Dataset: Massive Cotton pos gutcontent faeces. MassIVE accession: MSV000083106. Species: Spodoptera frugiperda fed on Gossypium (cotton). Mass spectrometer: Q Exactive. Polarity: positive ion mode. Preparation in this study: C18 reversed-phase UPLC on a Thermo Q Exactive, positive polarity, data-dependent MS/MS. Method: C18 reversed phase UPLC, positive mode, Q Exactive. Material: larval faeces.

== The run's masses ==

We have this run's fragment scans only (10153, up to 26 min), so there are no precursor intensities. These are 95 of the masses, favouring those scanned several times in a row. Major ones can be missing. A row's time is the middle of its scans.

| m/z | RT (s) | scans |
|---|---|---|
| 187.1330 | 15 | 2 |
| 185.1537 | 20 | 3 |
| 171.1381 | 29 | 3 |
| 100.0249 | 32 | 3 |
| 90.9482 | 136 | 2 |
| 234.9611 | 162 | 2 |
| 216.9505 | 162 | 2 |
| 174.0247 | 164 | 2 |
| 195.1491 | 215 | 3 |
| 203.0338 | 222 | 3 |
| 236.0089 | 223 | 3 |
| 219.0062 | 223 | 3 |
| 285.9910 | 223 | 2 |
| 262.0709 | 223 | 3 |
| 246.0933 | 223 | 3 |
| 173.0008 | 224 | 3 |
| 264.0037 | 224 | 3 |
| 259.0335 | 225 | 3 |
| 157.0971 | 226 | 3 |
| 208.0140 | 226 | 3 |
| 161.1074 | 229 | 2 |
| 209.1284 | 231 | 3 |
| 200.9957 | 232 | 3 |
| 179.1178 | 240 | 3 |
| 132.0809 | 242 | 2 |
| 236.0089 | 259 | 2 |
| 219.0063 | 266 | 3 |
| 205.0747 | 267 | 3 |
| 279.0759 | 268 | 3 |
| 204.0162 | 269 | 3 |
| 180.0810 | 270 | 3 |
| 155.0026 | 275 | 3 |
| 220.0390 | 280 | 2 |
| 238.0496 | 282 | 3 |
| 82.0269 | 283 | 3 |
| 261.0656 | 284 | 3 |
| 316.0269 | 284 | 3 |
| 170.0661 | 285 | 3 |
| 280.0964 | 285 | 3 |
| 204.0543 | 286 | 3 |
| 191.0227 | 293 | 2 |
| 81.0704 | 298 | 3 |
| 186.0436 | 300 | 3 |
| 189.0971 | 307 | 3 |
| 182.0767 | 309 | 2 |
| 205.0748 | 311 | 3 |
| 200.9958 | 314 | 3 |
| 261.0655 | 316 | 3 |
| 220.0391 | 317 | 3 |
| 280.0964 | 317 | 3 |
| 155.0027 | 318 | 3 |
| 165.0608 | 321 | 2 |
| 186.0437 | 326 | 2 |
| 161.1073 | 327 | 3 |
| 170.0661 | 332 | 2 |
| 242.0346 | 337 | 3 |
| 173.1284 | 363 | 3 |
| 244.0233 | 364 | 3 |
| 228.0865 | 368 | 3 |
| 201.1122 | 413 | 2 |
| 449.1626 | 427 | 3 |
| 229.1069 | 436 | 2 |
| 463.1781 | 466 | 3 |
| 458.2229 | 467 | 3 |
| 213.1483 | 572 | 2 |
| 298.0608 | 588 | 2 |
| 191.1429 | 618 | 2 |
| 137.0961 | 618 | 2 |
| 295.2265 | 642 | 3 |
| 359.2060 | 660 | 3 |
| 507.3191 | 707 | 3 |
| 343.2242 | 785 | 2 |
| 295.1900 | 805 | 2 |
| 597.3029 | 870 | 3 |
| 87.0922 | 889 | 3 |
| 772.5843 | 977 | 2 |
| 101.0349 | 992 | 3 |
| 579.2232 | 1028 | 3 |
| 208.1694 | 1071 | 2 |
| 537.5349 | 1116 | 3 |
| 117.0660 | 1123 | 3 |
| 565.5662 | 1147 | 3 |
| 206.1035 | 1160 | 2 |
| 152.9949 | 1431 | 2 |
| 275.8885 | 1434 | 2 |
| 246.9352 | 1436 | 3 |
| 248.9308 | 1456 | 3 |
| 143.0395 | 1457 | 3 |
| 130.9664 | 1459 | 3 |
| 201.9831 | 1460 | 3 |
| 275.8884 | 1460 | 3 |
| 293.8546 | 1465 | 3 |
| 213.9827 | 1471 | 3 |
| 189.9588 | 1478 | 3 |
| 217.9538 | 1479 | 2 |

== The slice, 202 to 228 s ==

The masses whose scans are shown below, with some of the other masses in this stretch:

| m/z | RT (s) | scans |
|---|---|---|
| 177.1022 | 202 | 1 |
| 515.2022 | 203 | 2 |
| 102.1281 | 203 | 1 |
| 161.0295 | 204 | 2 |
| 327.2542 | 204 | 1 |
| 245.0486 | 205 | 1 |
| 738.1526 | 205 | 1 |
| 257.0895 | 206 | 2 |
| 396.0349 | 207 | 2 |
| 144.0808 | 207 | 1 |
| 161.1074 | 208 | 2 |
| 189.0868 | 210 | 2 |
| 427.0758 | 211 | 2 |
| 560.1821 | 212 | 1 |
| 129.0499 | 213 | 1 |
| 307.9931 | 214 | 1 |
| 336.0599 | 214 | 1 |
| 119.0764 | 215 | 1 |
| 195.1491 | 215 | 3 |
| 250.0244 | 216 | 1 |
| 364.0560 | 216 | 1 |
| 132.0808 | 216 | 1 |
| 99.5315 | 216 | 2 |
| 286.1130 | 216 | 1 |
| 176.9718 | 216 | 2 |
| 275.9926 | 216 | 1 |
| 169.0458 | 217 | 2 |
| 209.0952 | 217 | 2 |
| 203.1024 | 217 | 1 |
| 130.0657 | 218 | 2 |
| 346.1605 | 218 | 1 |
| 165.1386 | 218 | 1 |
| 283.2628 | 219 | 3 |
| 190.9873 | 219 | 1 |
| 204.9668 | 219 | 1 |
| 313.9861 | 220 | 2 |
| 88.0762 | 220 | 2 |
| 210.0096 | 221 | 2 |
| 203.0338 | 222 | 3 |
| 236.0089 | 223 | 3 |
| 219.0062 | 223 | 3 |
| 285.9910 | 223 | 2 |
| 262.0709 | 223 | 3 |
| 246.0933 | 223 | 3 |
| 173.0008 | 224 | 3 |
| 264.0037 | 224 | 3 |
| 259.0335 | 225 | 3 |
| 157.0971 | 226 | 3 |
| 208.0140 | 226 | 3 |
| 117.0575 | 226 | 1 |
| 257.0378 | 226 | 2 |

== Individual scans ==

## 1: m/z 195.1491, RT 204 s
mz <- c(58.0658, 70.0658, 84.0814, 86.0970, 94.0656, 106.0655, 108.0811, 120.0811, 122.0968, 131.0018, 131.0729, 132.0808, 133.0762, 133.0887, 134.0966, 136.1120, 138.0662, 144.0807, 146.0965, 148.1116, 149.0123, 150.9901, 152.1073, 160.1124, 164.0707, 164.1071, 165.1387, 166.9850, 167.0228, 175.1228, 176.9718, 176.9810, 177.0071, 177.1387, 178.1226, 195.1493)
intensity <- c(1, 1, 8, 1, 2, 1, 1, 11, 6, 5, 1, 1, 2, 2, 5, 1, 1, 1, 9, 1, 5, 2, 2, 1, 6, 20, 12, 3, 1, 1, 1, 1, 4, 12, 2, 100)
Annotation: Tentative composition C11H19N2O+. Confidence 0.76.

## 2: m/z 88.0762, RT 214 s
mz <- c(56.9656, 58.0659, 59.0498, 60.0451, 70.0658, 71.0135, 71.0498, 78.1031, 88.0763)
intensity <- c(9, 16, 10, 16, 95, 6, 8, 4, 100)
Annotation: Neutral losses: H2O to 70.0658, C2H4 to 60.0451, CH2O to 58.0659. Ion C4H10NO+, likely [M+H]+ of C4H9NO; structure open. Confidence 0.79.
Chance of each structure for C4H9NO [M+H]+: 2-methylazetidin-2-ol, CC1(O)CCN1 7%; 3-aminobut-3-en-2-ol, C=C(N)C(C)O 5%; 1-imino-2-methylpropan-2-ol, CC(C)(O)C=N 3%; not listed 85%

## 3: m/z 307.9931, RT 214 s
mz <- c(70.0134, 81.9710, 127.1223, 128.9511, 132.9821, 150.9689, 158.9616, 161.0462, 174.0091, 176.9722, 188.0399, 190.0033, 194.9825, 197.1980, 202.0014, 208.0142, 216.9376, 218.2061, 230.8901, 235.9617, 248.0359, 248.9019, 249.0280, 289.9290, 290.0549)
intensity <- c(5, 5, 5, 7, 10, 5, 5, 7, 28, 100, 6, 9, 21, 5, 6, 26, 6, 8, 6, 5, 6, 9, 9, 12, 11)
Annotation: Tentative formulas, best first: C7H12KNO8P+ 0.25. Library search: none.

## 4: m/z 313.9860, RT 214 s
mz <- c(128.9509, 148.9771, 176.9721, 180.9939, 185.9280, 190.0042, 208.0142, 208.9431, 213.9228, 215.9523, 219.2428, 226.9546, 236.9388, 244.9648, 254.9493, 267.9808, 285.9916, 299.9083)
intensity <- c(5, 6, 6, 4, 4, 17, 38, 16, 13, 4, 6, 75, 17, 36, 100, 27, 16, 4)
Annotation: Likely inorganic or metal-containing ion. Confidence 0.80.

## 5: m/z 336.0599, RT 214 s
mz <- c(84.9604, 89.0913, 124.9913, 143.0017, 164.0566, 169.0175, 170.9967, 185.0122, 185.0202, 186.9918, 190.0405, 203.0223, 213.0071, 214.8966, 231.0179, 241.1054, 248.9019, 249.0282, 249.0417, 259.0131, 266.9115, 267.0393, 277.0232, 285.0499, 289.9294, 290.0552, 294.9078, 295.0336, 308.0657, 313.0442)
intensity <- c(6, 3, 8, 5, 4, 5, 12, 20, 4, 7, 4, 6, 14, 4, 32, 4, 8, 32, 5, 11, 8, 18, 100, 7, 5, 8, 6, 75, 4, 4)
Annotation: Likely metal adduct ion. Confidence 0.54.

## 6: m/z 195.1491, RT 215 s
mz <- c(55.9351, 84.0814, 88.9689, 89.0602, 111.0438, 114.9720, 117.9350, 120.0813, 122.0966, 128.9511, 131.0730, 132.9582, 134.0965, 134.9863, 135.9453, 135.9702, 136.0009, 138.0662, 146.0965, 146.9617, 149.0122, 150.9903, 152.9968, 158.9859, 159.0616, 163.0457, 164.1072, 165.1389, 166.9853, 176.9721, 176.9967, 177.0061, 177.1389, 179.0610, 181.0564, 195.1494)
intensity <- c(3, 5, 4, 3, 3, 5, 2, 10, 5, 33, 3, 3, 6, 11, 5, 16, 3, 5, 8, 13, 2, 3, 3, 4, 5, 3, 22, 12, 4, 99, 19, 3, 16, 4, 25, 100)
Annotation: Neutral losses: H2O to 177.1389, CH2O to 165.1389, CH5N to 164.1072. Tentative composition C11H19N2O+. This scan alone may not settle the call. Much of the strong signal is not assigned to this ion.

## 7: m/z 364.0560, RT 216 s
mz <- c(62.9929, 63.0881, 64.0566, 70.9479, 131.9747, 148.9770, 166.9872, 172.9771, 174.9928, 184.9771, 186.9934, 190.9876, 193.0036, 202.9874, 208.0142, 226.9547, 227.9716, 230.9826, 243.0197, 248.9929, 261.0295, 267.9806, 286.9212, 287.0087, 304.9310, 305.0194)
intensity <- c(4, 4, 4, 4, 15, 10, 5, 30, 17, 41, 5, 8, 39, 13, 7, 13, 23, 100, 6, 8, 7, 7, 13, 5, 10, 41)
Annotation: Likely inorganic or metal-containing ion. Confidence 0.80.

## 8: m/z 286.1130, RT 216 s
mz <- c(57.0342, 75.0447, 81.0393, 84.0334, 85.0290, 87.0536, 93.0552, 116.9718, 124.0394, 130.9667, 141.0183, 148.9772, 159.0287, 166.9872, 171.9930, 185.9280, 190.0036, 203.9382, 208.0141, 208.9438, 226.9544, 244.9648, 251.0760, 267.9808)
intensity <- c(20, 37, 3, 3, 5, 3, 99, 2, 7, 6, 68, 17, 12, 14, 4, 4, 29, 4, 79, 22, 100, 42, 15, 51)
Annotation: Neutral losses: H2O + NH3 to 251.0760. Assigned ions: 251.0760 C9H15O8+, 159.0287 C6H7O5+, 141.0183 C6H5O4+, 93.0552 C3H9O3+, 75.0447 C3H7O2+, 57.0342 C3H5O+. Ion C9H20NO9+, likely [M+NH4]+ of C9H16O9; structure open. Much of the strong signal is not assigned to this ion.

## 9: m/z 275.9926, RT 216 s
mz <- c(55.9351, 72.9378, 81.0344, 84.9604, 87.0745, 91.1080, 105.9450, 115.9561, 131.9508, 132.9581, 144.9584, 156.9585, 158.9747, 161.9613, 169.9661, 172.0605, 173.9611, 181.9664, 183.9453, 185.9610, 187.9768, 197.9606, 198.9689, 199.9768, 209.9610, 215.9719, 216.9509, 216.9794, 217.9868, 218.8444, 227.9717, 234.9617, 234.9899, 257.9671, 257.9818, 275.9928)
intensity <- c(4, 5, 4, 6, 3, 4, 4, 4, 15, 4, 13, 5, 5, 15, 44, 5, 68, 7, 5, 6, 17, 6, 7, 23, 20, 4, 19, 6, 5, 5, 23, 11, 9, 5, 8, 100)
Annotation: Likely inorganic or metal-containing ion. Confidence 0.80.

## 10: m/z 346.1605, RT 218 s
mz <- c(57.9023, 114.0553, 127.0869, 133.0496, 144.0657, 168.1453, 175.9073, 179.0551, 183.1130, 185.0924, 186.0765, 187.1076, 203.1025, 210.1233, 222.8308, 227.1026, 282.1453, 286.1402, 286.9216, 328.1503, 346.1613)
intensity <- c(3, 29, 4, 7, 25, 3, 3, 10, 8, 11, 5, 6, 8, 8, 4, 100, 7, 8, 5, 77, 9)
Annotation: Assigned product ions: 328.1503 C14H22N3O6+, 227.1026 C10H15N2O4+, 144.0657 C6H10NO3+, 114.0553 C5H8NO2+. Ion C14H24N3O7+, likely [M+H]+ of C14H23N3O7; structure open. Confidence 0.95.
Chance of each structure for C14H23N3O7 [M+H]+: CC(=O)NC(CCNC(CCN1CCC1C(=O)O)C(=O)O)C(=O)O (in silico) 15%; not listed 85%

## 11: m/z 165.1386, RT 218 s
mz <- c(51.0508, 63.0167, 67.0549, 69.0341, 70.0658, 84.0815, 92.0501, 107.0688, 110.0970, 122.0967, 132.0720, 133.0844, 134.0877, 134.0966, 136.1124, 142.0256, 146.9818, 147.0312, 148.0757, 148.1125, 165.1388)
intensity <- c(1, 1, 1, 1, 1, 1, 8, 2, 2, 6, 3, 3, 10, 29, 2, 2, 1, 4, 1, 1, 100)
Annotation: Neutral losses: CH5N to 134.0966. By mass alone: 136.1124 C9H14N+, 134.0966 C9H12N+, 122.0967 C8H12N+, 110.0970 C7H12N+, 92.0501 C6H6N+. No confident formula. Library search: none.

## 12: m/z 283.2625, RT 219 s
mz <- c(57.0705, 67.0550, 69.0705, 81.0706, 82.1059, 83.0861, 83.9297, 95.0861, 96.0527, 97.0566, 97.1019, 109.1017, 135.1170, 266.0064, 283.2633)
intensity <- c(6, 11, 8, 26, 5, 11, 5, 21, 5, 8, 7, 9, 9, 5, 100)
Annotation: The ion is C18H35O2+. Confidence 1.00. Class: Fatty Acyls.

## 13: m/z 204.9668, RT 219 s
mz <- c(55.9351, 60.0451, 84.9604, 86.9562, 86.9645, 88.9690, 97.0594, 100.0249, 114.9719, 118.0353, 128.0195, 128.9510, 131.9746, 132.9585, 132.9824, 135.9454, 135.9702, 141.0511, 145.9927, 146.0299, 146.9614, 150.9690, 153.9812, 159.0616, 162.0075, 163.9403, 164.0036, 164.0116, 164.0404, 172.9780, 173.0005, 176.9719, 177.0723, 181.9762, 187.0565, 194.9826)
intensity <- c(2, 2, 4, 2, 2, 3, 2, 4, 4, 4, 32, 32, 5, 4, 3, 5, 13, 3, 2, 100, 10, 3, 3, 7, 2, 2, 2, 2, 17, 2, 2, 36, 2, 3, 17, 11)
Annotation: Likely inorganic or metal-containing ion. Confidence 0.80.

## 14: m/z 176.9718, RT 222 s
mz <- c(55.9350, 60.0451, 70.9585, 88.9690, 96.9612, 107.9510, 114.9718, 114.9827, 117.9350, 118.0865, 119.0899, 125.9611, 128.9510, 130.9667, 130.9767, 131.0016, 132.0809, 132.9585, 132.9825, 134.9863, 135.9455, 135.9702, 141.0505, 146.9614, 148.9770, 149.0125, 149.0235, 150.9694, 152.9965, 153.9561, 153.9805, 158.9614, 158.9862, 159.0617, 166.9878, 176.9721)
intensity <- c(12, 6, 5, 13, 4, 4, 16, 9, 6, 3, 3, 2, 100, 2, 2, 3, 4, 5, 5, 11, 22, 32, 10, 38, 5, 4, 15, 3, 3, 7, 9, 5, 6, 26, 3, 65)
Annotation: Likely inorganic or metal-containing ion. Confidence 0.65.

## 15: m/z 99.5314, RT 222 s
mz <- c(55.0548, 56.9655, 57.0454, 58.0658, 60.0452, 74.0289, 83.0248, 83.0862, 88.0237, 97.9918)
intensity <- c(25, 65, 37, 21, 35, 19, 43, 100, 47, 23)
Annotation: No confident formula. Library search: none.

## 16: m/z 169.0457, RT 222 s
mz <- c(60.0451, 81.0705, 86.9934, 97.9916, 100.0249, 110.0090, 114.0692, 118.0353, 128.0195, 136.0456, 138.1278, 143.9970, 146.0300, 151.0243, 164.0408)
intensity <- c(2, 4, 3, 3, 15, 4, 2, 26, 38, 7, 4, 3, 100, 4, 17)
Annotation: Likely magnesium adduct ion: MgC5H9N2O3+. Confidence 0.85.

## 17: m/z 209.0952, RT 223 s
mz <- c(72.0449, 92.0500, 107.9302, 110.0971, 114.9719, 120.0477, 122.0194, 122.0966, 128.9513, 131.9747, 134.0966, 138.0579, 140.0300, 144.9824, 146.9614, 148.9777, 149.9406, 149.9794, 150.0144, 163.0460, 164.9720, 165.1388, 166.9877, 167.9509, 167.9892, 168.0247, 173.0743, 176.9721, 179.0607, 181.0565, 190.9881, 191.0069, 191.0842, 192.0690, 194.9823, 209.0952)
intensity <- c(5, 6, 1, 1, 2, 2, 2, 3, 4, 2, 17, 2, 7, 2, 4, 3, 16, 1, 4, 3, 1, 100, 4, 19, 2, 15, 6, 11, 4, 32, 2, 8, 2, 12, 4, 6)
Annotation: Neutral losses: NH3 to 192.0690. By mass alone: 134.0966 C9H12N+. No confident formula. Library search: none.

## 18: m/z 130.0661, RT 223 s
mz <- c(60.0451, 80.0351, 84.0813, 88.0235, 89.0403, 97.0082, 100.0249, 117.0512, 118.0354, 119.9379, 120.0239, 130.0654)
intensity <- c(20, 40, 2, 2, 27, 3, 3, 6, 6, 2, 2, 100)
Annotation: No confident formula. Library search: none.

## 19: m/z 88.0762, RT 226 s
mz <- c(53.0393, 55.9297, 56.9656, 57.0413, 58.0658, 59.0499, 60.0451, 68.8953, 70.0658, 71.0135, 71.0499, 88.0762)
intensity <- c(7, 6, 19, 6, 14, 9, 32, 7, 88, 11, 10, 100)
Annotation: Neutral losses: NH3 to 71.0499, H2O to 70.0658, C2H4 to 60.0451, CH2O to 58.0658. Ion C4H10NO+, likely [M+H]+ of C4H9NO; structure open. Confidence 0.90.
Chance of each structure for C4H9NO [M+H]+: N-ethylacetamide, CCNC(C)=O 43%; 3-methylazetidin-2-ol, CC1CNC1O 6%; 1-methylazetidin-2-ol, CN1CCC1O 6%; 2-methylazetidin-2-ol, CC1(O)CCN1 4%; not listed 41%

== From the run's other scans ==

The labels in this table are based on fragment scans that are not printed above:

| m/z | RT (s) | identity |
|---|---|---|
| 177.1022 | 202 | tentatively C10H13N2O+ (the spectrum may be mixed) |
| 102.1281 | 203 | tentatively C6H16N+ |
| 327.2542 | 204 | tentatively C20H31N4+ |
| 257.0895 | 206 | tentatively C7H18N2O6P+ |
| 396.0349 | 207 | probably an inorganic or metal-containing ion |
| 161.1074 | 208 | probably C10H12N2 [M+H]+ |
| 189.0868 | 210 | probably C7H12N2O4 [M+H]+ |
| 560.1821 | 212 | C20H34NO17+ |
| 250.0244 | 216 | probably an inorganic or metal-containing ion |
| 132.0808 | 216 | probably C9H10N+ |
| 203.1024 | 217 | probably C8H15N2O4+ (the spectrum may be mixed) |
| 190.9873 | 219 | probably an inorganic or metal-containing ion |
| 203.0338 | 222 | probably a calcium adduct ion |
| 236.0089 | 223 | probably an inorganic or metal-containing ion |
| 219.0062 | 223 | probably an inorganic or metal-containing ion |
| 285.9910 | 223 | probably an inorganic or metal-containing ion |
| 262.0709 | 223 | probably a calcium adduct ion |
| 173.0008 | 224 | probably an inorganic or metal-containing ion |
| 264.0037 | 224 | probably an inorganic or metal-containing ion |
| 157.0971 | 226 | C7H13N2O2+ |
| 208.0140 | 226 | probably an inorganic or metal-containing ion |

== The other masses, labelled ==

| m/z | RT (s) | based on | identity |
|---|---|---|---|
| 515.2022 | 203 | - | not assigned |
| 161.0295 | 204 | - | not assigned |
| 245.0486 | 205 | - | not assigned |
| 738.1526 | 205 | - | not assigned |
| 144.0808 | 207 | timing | probably [M+H-NH3]+ of the molecule that gives 161.1074 (C10H12N2) |
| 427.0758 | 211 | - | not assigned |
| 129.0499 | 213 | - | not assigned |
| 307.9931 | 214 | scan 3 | not assigned |
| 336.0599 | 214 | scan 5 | probably a metal adduct ion |
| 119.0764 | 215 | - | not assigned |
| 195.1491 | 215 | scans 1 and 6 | tentatively C11H19N2O+ |
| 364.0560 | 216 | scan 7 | probably an inorganic or metal-containing ion |
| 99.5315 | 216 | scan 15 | not assigned |
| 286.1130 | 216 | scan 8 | probably C9H16O9 [M+NH4]+ (the spectrum may be mixed) |
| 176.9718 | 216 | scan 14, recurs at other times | probably an inorganic or metal-containing ion (perhaps background, or a peak's tail) |
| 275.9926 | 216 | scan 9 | probably an inorganic or metal-containing ion |
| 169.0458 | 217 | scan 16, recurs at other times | probably a magnesium adduct ion (perhaps background, or a peak's tail) |
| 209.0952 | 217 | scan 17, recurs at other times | not assigned (perhaps background, or a peak's tail) |
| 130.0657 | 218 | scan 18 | not assigned |
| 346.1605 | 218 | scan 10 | probably C14H23N3O7 [M+H]+ |
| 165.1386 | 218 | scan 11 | not assigned |
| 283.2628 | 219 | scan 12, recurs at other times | C18H35O2+ (perhaps background, or a peak's tail) |
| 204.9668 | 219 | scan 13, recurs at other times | probably an inorganic or metal-containing ion (perhaps background, or a peak's tail) |
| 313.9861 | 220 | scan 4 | probably an inorganic or metal-containing ion |
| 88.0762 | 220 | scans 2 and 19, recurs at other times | probably C4H9NO [M+H]+ (perhaps background, or a peak's tail) |
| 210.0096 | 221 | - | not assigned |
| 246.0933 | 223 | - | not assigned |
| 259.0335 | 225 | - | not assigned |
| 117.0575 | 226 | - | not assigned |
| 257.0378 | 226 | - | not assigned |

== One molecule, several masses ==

- At 208 s, 2 masses probably come from one molecule, C10H12N2: 161.1074 [M+H]+ and 144.0808 [M+H-NH3]+.